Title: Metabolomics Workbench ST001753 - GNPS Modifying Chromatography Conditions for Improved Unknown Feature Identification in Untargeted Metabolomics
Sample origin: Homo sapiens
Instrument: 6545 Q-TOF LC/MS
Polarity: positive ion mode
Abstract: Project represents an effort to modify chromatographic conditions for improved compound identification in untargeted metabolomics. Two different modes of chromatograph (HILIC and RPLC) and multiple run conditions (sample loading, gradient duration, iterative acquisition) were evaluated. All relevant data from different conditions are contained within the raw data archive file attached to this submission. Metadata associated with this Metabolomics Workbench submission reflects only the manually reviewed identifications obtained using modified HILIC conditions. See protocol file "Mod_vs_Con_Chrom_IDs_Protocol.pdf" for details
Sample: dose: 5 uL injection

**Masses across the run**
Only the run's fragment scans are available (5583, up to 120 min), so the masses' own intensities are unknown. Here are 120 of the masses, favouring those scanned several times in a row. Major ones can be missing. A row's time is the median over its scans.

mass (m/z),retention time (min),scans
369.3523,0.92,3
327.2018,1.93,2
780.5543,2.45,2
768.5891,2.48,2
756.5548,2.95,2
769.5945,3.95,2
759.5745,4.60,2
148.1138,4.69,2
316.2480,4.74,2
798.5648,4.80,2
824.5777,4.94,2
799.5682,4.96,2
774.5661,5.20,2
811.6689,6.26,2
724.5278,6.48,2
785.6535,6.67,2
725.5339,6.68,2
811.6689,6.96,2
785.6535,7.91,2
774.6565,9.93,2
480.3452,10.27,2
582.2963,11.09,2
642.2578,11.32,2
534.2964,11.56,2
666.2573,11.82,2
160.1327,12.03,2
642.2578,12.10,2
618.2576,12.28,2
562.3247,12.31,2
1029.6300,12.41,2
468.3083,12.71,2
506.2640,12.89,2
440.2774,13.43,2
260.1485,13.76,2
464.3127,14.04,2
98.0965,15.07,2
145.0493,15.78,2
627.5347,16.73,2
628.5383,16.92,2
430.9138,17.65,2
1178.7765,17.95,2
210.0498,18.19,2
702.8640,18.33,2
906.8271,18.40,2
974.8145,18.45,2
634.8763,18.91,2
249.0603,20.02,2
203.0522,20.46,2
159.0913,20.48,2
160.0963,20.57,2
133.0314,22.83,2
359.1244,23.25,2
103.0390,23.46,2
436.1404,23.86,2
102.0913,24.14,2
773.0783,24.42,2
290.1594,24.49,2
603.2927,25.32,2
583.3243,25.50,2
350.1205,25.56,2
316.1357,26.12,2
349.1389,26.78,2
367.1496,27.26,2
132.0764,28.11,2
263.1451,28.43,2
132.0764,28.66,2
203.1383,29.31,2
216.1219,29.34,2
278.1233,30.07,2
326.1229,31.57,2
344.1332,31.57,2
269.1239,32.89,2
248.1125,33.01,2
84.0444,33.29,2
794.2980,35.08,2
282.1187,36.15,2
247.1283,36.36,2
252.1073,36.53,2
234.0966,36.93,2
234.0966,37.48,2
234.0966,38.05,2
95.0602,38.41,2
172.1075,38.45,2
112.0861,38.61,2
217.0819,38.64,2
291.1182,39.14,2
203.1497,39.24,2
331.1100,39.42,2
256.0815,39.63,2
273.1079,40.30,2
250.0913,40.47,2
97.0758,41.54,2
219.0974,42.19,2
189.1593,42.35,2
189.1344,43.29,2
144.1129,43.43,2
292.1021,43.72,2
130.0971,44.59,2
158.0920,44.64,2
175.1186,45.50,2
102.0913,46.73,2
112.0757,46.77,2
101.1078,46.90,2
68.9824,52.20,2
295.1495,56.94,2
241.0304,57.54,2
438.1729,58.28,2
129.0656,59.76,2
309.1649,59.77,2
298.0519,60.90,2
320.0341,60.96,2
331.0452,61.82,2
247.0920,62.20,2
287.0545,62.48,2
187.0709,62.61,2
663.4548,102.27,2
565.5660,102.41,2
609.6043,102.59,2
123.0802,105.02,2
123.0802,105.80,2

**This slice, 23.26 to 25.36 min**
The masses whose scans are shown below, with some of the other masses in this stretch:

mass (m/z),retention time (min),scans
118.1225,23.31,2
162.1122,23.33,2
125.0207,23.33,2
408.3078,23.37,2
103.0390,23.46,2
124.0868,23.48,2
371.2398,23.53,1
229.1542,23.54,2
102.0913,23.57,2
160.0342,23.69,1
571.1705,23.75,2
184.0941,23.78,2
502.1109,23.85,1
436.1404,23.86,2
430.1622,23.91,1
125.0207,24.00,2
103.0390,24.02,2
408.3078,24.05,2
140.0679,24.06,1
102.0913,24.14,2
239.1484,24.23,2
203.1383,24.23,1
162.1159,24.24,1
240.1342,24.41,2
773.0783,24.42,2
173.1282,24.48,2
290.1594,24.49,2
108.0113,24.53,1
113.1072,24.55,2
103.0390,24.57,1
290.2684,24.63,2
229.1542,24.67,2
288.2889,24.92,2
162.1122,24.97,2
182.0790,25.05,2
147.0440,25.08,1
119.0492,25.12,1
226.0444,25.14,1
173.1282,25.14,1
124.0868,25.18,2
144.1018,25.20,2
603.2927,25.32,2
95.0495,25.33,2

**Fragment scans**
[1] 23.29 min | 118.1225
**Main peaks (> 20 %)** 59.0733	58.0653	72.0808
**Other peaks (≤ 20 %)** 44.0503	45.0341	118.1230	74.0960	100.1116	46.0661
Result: Likely N,N-Diethylethanolamine, CCN(CC)CCO (C6H15NO, [M+H]+). Class: Organonitrogen compounds.
Assigned peaks:
- 44.0503: C2H6N+ (loss of C4H10O)
- 45.0341: C2H5O+ (loss of C4H11N)
- 46.0661: C2H8N+ (loss of C4H8O)
- 58.0653: C3H8N+ (loss of C3H8O)
- 72.0808: C4H10N+ (loss of C2H6O)
- 74.0960: C4H12N+ (loss of C2H4O)
- 100.1116: C6H14N+ (loss of H2O)
- 118.1230: C6H16NO+ (precursor)
Structure candidates for C6H15NO [M+H]+, most likely first:
- N,N-Diethylethanolamine, CCN(CC)CCO 0.80
- something else 0.20

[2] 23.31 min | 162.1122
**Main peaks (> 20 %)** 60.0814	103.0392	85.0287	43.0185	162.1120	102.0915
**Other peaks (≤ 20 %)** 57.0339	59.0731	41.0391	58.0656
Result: Ion formula C7H16NO3+; adduct and structure open.
Assigned peaks:
- 43.0185: C2H3O+ (loss of C5H13NO2)
- 57.0339: C3H5O+ (loss of C4H11NO2)
- 60.0814: C3H10N+ (loss of C4H6O3)
- 85.0287: C4H5O2+
- 102.0915: C5H12NO+ (loss of C2H4O2)
- 103.0392: C4H7O3+ (loss of C3H9N)
- 162.1120: C7H16NO3+ (precursor)

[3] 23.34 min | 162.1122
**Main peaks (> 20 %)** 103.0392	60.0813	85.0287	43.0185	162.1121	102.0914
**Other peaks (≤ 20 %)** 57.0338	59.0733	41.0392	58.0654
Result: Ion formula C7H16NO3+; adduct and structure open. Class: Organonitrogen compounds.
Assigned peaks:
- 41.0392: C3H5+ (loss of C4H11NO3)
- 43.0185: C2H3O+ (loss of C5H13NO2)
- 57.0338: C3H5O+ (loss of C4H11NO2)
- 60.0813: C3H10N+ (loss of C4H6O3)
- 85.0287: C4H5O2+
- 102.0914: C5H12NO+ (loss of C2H4O2)
- 103.0392: C4H7O3+ (loss of C3H9N)
- 162.1121: C7H16NO3+ (precursor)

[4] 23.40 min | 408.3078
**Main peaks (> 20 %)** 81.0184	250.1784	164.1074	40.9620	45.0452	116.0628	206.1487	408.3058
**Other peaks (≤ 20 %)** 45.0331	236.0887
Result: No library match. No confident formula. Small ions: 164.1074 C10H14NO+, 45.0331 C2H5O+.

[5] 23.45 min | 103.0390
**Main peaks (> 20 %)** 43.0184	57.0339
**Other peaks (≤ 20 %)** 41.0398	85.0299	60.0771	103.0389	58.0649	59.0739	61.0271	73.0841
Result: [M+H]+ of C4H6O3; best candidate, uncertain: Acetoacetic acid, CC(=O)CC(=O)O. A better scan would help confirm this.
Assigned peaks:
- 43.0184: C2H3O+ (loss of C2H4O2)
- 57.0339: C3H5O+ (loss of CH2O2)
- 103.0389: C4H7O3+ (precursor)
Structure candidates for C4H6O3 [M+H]+, most likely first:
- Acetoacetic acid, CC(=O)CC(=O)O 0.60
- something else 0.40

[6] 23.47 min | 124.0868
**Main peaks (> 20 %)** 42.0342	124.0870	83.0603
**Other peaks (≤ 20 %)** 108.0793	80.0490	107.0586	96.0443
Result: Ion formula C6H10N3+; adduct and structure open.
Assigned peaks:
- 42.0342: C2H4N+ (loss of C4H6N2)
- 80.0490: C5H6N+ (loss of CH4N2)
- 83.0603: C4H7N2+ (loss of C2H3N)
- 124.0870: C6H10N3+ (precursor)

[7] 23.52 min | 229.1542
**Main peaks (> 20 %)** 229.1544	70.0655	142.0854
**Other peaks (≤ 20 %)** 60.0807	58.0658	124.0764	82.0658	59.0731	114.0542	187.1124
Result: [M]+ of C11H21N2O3; best candidate, uncertain: Tmap, CC(C(=O)N1CCCC1C(=O)[O-])[N+](C)(C)C. Class: Carboxylic acids and derivatives.
Assigned peaks:
- 58.0658: C3H8N+ (loss of C8H13NO3)
- 60.0807: C3H10N+ (loss of C8H11NO3)
- 70.0655: C4H8N+ (loss of C7H13NO3)
- 82.0658: C5H8N+ (loss of C6H13NO3)
- 114.0542: C5H8NO2+ (loss of C6H13NO)
- 124.0764: C7H10NO+ (loss of C4H11NO2)
- 142.0854: C7H12NO2+ (loss of C4H9NO)
- 229.1544: C11H21N2O3+ (precursor)
Structure candidates for C11H20N2O3 [M]+, most likely first:
- Tmap, CC(C(=O)N1CCCC1C(=O)[O-])[N+](C)(C)C 0.69
- something else 0.31

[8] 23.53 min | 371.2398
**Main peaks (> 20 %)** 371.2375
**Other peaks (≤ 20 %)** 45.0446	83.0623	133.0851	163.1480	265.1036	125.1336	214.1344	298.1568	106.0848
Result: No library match. No confident formula. Small ions: 163.1480 C12H19+.

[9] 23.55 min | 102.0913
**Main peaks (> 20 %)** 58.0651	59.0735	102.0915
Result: [M]+ of C5H12NO; probably Glycine betaine aldehyde, C[N+](C)(C)CC=O or a near isomer.
Assigned peaks:
- 58.0651: C3H8N+ (loss of C2H4O)
- 102.0915: C5H12NO+ (precursor)
Structure candidates for C5H12NO [M]+, most likely first:
- Glycine betaine aldehyde, C[N+](C)(C)CC=O 0.44
- something else 0.56

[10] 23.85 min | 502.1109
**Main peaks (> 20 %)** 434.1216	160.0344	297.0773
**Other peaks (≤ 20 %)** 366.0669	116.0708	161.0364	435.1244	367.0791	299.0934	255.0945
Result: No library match. No confident formula. Small ions: 116.0708 C5H10NO2+.

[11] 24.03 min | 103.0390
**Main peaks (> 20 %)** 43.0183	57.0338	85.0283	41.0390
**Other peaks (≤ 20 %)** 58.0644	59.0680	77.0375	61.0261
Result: Ion formula C4H7O3+; adduct and structure open.
Assigned peaks:
- 41.0390: C3H5+ (loss of CH2O3)
- 43.0183: C2H3O+ (loss of C2H4O2)
- 57.0338: C3H5O+ (loss of CH2O2)
- 85.0283: C4H5O2+ (loss of H2O)

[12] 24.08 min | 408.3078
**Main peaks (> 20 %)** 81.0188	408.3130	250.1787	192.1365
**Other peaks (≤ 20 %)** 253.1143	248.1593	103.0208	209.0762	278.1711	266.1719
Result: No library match. No confident formula.

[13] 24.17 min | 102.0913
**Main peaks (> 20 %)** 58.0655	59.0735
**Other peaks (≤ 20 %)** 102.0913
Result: Ion formula C5H12NO+; adduct and structure open. Class: Organonitrogen compounds.
Assigned peaks:
- 58.0655: C3H8N+ (loss of C2H4O)
- 102.0913: C5H12NO+ (precursor)

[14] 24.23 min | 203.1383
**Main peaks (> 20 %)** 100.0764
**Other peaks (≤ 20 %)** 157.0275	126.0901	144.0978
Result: Ion C9H19N2O3+, likely [M+H]+ of C9H18N2O3; structure open.
Assigned peaks:
- 100.0764: C5H10NO+ (loss of C4H9NO2)
Structure candidates for C9H18N2O3 [M+H]+, most likely first:
- N-Acetylisoputreanine, CC(=O)NCCCNCCCC(=O)O 0.27
- 4-amino-2-(morpholin-4-ylmethyl)oxolan-3-ol, NC1COC(CN2CCOCC2)C1O 0.03
- something else 0.70

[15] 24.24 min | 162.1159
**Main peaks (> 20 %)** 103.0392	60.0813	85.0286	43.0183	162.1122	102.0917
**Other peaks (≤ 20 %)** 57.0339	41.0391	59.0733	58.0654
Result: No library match. No confident formula.

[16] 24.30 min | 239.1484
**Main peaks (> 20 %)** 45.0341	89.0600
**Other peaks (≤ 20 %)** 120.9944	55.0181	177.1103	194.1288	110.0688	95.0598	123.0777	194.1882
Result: [M+H]+ of C10H22O6; best candidate, uncertain: pentaethylene glycol, OCCOCCOCCOCCOCCO. A better scan would help confirm this.
Assigned peaks:
- 45.0341: C2H5O+ (loss of C8H18O5)
- 55.0181: C3H3O+
- 89.0600: C4H9O2+ (loss of C6H14O4)
Structure candidates for C10H22O6 [M+H]+, most likely first:
- pentaethylene glycol, OCCOCCOCCOCCOCCO 0.58
- something else 0.42

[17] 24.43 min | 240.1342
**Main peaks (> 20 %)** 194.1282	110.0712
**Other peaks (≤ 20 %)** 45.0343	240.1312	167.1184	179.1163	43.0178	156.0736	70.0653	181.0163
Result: Ion C11H18N3O3+, likely [M+H]+ of C11H17N3O3; structure open. Class: Carboxylic acids and derivatives.
Assigned peaks:
- 43.0178: C2H3O+ (loss of C9H15N3O2)
- 45.0343: C2H5O+ (loss of C9H13N3O2)
- 70.0653: C4H8N+ (loss of C7H10N2O3)
- 110.0712: C5H8N3+ (loss of C6H10O3)
- 167.1184: C9H15N2O+ (loss of C2H3NO2)
- 194.1282: C10H16N3O+ (loss of CH2O2)
- 240.1312: C11H18N3O3+ (precursor)

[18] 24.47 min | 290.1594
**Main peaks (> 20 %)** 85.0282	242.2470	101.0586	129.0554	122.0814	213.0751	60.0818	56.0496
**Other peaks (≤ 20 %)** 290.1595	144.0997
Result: [M+H]+ of CAR 6:1;O2, C13H23NO6 (rule-based lipid annotation). Only the carbons, unsaturation and extra oxygens of the chain are known.
Assigned peaks:
- 56.0496: C3H6N+
- 85.0282: C4H5O2+
- 101.0586: C5H9O2+ (loss of C8H15NO4)
- 122.0814: C4H12NO3+ (loss of C9H12O3)
- 129.0554: C6H9O3+ (loss of C7H15NO3)
- 213.0751: C10H13O5+
- 290.1595: C13H24NO6+ (precursor)

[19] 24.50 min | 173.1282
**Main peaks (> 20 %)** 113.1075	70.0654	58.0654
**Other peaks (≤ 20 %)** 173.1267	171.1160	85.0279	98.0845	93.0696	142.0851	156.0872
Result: Ion C8H17N2O2+, likely [M+H]+ of C8H16N2O2; structure open.
Assigned peaks:
- 58.0654: C3H8N+ (loss of C5H9NO2)
- 70.0654: C4H8N+ (loss of C4H9NO2)
- 85.0279: C4H5O2+ (loss of C4H12N2)
- 113.1075: C6H13N2+ (loss of C2H4O2)
- 173.1267: C8H17N2O2+ (precursor)
Structure candidates for C8H16N2O2 [M+H]+, most likely first:
- 2-(1,4-dimethylpiperazin-2-yl)acetic acid, CN1CCN(C)C(CC(=O)O)C1 0.41
- something else 0.59

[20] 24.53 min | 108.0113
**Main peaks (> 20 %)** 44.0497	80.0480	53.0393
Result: Ion C2H6NO2S+, likely [M+H]+ of C2H5NO2S; structure open.
Assigned peaks:
- 44.0497: C2H6N+ (loss of O2S)
Structure candidates for C2H5NO2S [M+H]+, most likely first:
- thiazetidine 1,1-dioxide, O=S1(=O)CCN1 0.22
- something else 0.78

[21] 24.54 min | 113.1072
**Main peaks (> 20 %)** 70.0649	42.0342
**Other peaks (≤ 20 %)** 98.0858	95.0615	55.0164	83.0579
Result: Ion formula C6H13N2+; adduct and structure open.
Assigned peaks:
- 42.0342: C2H4N+ (loss of C4H9N)
- 70.0649: C4H8N+ (loss of C2H5N)

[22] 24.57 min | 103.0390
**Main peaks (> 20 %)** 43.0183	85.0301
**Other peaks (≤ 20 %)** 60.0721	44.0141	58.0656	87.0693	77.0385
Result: [M+H]+ of C4H6O3; best candidate, uncertain: Acetoacetic acid, CC(=O)CC(=O)O. A better scan would help confirm this.
Assigned peaks:
- 43.0183: C2H3O+ (loss of C2H4O2)
Structure candidates for C4H6O3 [M+H]+, most likely first:
- Acetoacetic acid, CC(=O)CC(=O)O 0.60
- something else 0.40

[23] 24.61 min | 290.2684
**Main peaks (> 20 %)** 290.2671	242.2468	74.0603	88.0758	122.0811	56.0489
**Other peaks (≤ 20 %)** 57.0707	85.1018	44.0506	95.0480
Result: Ion formula C16H36NO3+; adduct and structure open. Class: Organonitrogen compounds.
Assigned peaks:
- 56.0489: C3H6N+
- 57.0707: C4H9+
- 74.0603: C3H8NO+
- 85.1018: C6H13+
- 88.0758: C4H10NO+
- 95.0480: C6H7O+
- 122.0811: C4H12NO3+ (loss of C12H24)
- 242.2468: C15H32NO+ (loss of CH4O2)
- 290.2671: C16H36NO3+ (precursor)

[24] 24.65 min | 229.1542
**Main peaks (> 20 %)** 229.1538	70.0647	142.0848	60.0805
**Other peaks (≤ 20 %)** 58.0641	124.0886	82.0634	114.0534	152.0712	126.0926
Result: Ion formula C11H21N2O3+; adduct and structure open. Class: Carboxylic acids and derivatives.
Assigned peaks:
- 58.0641: C3H8N+ (loss of C8H13NO3)
- 60.0805: C3H10N+ (loss of C8H11NO3)
- 70.0647: C4H8N+ (loss of C7H13NO3)
- 152.0712: C8H10NO2+
- 229.1538: C11H21N2O3+ (precursor)

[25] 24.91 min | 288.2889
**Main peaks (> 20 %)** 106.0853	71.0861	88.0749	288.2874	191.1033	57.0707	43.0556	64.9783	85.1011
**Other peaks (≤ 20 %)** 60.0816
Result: Ion formula C17H38NO2+; adduct and structure open.
Assigned peaks:
- 57.0707: C4H9+
- 60.0816: C3H10N+
- 71.0861: C5H11+
- 85.1011: C6H13+
- 88.0749: C4H10NO+
- 106.0853: C4H12NO2+ (loss of C13H26)
- 288.2874: C17H38NO2+ (precursor)
Structure candidates for C17H34O2 [M+NH4]+, most likely first:
- FA 17:0, CCCCCCCCCCCCCCCCC(=O)O 0.22
- Methyl hexadecanoate, CCCCCCCCCCCCCCCC(=O)OC 0.12
- something else 0.66

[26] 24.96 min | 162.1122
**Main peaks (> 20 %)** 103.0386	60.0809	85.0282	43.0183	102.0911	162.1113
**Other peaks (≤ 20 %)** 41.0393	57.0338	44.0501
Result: Ion formula C7H16NO3+; adduct and structure open. Class: Organonitrogen compounds.
Assigned peaks:
- 41.0393: C3H5+ (loss of C4H11NO3)
- 43.0183: C2H3O+ (loss of C5H13NO2)
- 57.0338: C3H5O+ (loss of C4H11NO2)
- 60.0809: C3H10N+ (loss of C4H6O3)
- 85.0282: C4H5O2+
- 102.0911: C5H12NO+ (loss of C2H4O2)
- 103.0386: C4H7O3+ (loss of C3H9N)
- 162.1113: C7H16NO3+ (precursor)

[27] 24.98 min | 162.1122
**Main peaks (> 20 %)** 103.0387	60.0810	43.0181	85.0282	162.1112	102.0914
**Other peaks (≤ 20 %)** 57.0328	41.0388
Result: Ion formula C7H16NO3+; adduct and structure open. Class: Organonitrogen compounds.
Assigned peaks:
- 41.0388: C3H5+ (loss of C4H11NO3)
- 43.0181: C2H3O+ (loss of C5H13NO2)
- 57.0328: C3H5O+ (loss of C4H11NO2)
- 60.0810: C3H10N+ (loss of C4H6O3)
- 85.0282: C4H5O2+
- 102.0914: C5H12NO+ (loss of C2H4O2)
- 103.0387: C4H7O3+ (loss of C3H9N)
- 162.1112: C7H16NO3+ (precursor)

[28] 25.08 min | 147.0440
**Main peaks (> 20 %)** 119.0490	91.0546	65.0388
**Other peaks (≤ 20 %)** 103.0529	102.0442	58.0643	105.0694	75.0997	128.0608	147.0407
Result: Ion formula C9H7O2+; adduct and structure open.
Assigned peaks:
- 65.0388: C5H5+ (loss of C4H2O2)
- 91.0546: C7H7+ (loss of C2O2)
- 119.0490: C8H7O+ (loss of CO)

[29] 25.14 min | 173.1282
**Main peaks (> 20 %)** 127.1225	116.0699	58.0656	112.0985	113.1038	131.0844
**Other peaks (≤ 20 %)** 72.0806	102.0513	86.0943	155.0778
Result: Ion C8H17N2O2+, likely [M+H]+ of C8H16N2O2; structure open. Class: Carboxylic acids and derivatives.
Assigned peaks:
- 58.0656: C3H8N+ (loss of C5H9NO2)
- 72.0806: C4H10N+ (loss of C4H7NO2)
- 116.0699: C5H10NO2+ (loss of C3H7N)
- 127.1225: C7H15N2+ (loss of CH2O2)

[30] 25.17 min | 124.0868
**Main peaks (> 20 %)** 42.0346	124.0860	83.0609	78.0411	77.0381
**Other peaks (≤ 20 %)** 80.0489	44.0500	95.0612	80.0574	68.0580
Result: Ion formula C6H10N3+; adduct and structure open.
Assigned peaks:
- 42.0346: C2H4N+ (loss of C4H6N2)
- 44.0500: C2H6N+ (loss of C4H4N2)
- 80.0489: C5H6N+ (loss of CH4N2)
- 83.0609: C4H7N2+ (loss of C2H3N)
- 95.0612: C5H7N2+ (loss of CH3N)
- 124.0860: C6H10N3+ (precursor)

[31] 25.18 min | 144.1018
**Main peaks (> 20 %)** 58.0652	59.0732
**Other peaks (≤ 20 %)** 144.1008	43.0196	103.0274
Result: Ion formula C7H14NO2+; adduct and structure open.
Assigned peaks:
- 58.0652: C3H8N+ (loss of C4H6O2)
- 144.1008: C7H14NO2+ (precursor)
Structure candidates for C7H14NO2 [M]+, most likely first:
- trimethyl-(2-oxooxolan-3-yl)azanium, C[N+](C)(C)C1CCOC1=O 0.15
- 4-(trimethylammonio)but-2-enoate, C[N+](C)(C)CC=CC(=O)O 0.07
- something else 0.78

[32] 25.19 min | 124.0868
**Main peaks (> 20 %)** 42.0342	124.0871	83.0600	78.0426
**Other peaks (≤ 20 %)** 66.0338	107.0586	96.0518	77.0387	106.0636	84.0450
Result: Ion formula C6H10N3+; adduct and structure open.
Assigned peaks:
- 42.0342: C2H4N+ (loss of C4H6N2)
- 66.0338: C4H4N+ (loss of C2H6N2)
- 83.0600: C4H7N2+ (loss of C2H3N)
- 124.0871: C6H10N3+ (precursor)

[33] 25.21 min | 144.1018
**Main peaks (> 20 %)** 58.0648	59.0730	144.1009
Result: Ion formula C7H14NO2+; adduct and structure open.
Assigned peaks:
- 58.0648: C3H8N+ (loss of C4H6O2)
- 144.1009: C7H14NO2+ (precursor)

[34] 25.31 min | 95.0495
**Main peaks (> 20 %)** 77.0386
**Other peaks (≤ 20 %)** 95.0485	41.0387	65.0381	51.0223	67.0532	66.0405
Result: Likely Phenol, Oc1ccccc1 (C6H6O, [M+H]+). Class: Phenols.
Assigned peaks:
- 41.0387: C3H5+ (loss of C3H2O)
- 51.0223: C4H3+ (loss of C2H4O)
- 65.0381: C5H5+ (loss of CH2O)
- 77.0386: C6H5+ phenyl
- 95.0485: C6H7O+ (precursor)
Structure candidates for C6H6O [M+H]+, most likely first:
- Phenol, Oc1ccccc1 0.73
- something else 0.27

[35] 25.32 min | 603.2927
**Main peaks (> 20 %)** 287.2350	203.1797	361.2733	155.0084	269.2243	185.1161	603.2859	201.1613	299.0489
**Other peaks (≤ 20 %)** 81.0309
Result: Tentatively the lipid LPI 20:4 (C29H49O12P, [M+H-H2O]+).
Assigned peaks:
- 185.1161: C10H17O3+
- 203.1797: C15H23+
- 287.2350: C20H31O+
- 361.2733: C23H37O3+
- 603.2859: C29H48O11P+ (precursor)

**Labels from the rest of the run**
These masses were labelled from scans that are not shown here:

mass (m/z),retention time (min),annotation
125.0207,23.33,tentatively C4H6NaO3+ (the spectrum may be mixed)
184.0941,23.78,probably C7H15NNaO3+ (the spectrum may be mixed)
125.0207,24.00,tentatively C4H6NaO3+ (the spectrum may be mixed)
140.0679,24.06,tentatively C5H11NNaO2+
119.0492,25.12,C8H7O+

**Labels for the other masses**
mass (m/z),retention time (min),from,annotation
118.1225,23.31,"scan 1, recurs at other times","likely N,N-Diethylethanolamine, C6H15NO [M+H]+, usually a lab contaminant (perhaps background, or a peak's tail)"
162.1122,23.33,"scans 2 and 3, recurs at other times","C7H16NO3+ (perhaps background, or a peak's tail)"
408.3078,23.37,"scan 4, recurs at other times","not assigned (perhaps background, or a peak's tail)"
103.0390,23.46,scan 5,"tentatively Acetoacetic acid, C4H6O3 [M+H]+"
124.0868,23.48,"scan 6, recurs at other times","C6H10N3+ (perhaps background, or a peak's tail)"
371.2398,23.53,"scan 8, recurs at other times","not assigned (perhaps background, or a peak's tail)"
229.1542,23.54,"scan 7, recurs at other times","tentatively Tmap, C11H21N2O3 [M]+ (perhaps background, or a peak's tail)"
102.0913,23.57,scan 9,"likely Glycine betaine aldehyde or an isomer, C5H12NO [M]+"
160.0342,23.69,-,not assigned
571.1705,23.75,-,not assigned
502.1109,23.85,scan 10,not assigned
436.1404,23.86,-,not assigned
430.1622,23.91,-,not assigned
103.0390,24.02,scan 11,C4H7O3+
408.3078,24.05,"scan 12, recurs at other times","not assigned (perhaps background, or a peak's tail)"
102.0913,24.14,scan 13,C5H12NO+
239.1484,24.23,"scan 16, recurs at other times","tentatively pentaethylene glycol, C10H22O6 [M+H]+, usually a lab contaminant (perhaps background, or a peak's tail)"
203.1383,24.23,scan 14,probably C9H18N2O3 [M+H]+
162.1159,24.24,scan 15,not assigned
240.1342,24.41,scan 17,probably C11H17N3O3 [M+H]+
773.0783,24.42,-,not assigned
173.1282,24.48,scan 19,probably C8H16N2O2 [M+H]+
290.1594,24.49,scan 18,"CAR 6:1;O2, C13H23NO6 [M+H]+"
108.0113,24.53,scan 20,probably C2H5NO2S [M+H]+
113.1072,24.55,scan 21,C6H13N2+
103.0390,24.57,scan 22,"tentatively Acetoacetic acid, C4H6O3 [M+H]+"
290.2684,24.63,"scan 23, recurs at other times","C16H36NO3+ (perhaps background, or a peak's tail)"
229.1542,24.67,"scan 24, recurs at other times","C11H21N2O3+ (perhaps background, or a peak's tail)"
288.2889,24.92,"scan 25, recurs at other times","C17H38NO2+ (perhaps background, or a peak's tail)"
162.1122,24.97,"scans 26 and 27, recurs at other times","C7H16NO3+ (perhaps background, or a peak's tail)"
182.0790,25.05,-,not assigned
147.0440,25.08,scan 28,C9H7O2+
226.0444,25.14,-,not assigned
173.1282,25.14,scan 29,probably C8H16N2O2 [M+H]+
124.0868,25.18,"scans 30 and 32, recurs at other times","C6H10N3+ (perhaps background, or a peak's tail)"
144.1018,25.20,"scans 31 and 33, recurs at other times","C7H14NO2+ (perhaps background, or a peak's tail)"
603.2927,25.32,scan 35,"tentatively LPI 20:4, C29H49O12P [M+H-H2O]+"
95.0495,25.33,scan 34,"likely Phenol, C6H6O [M+H]+"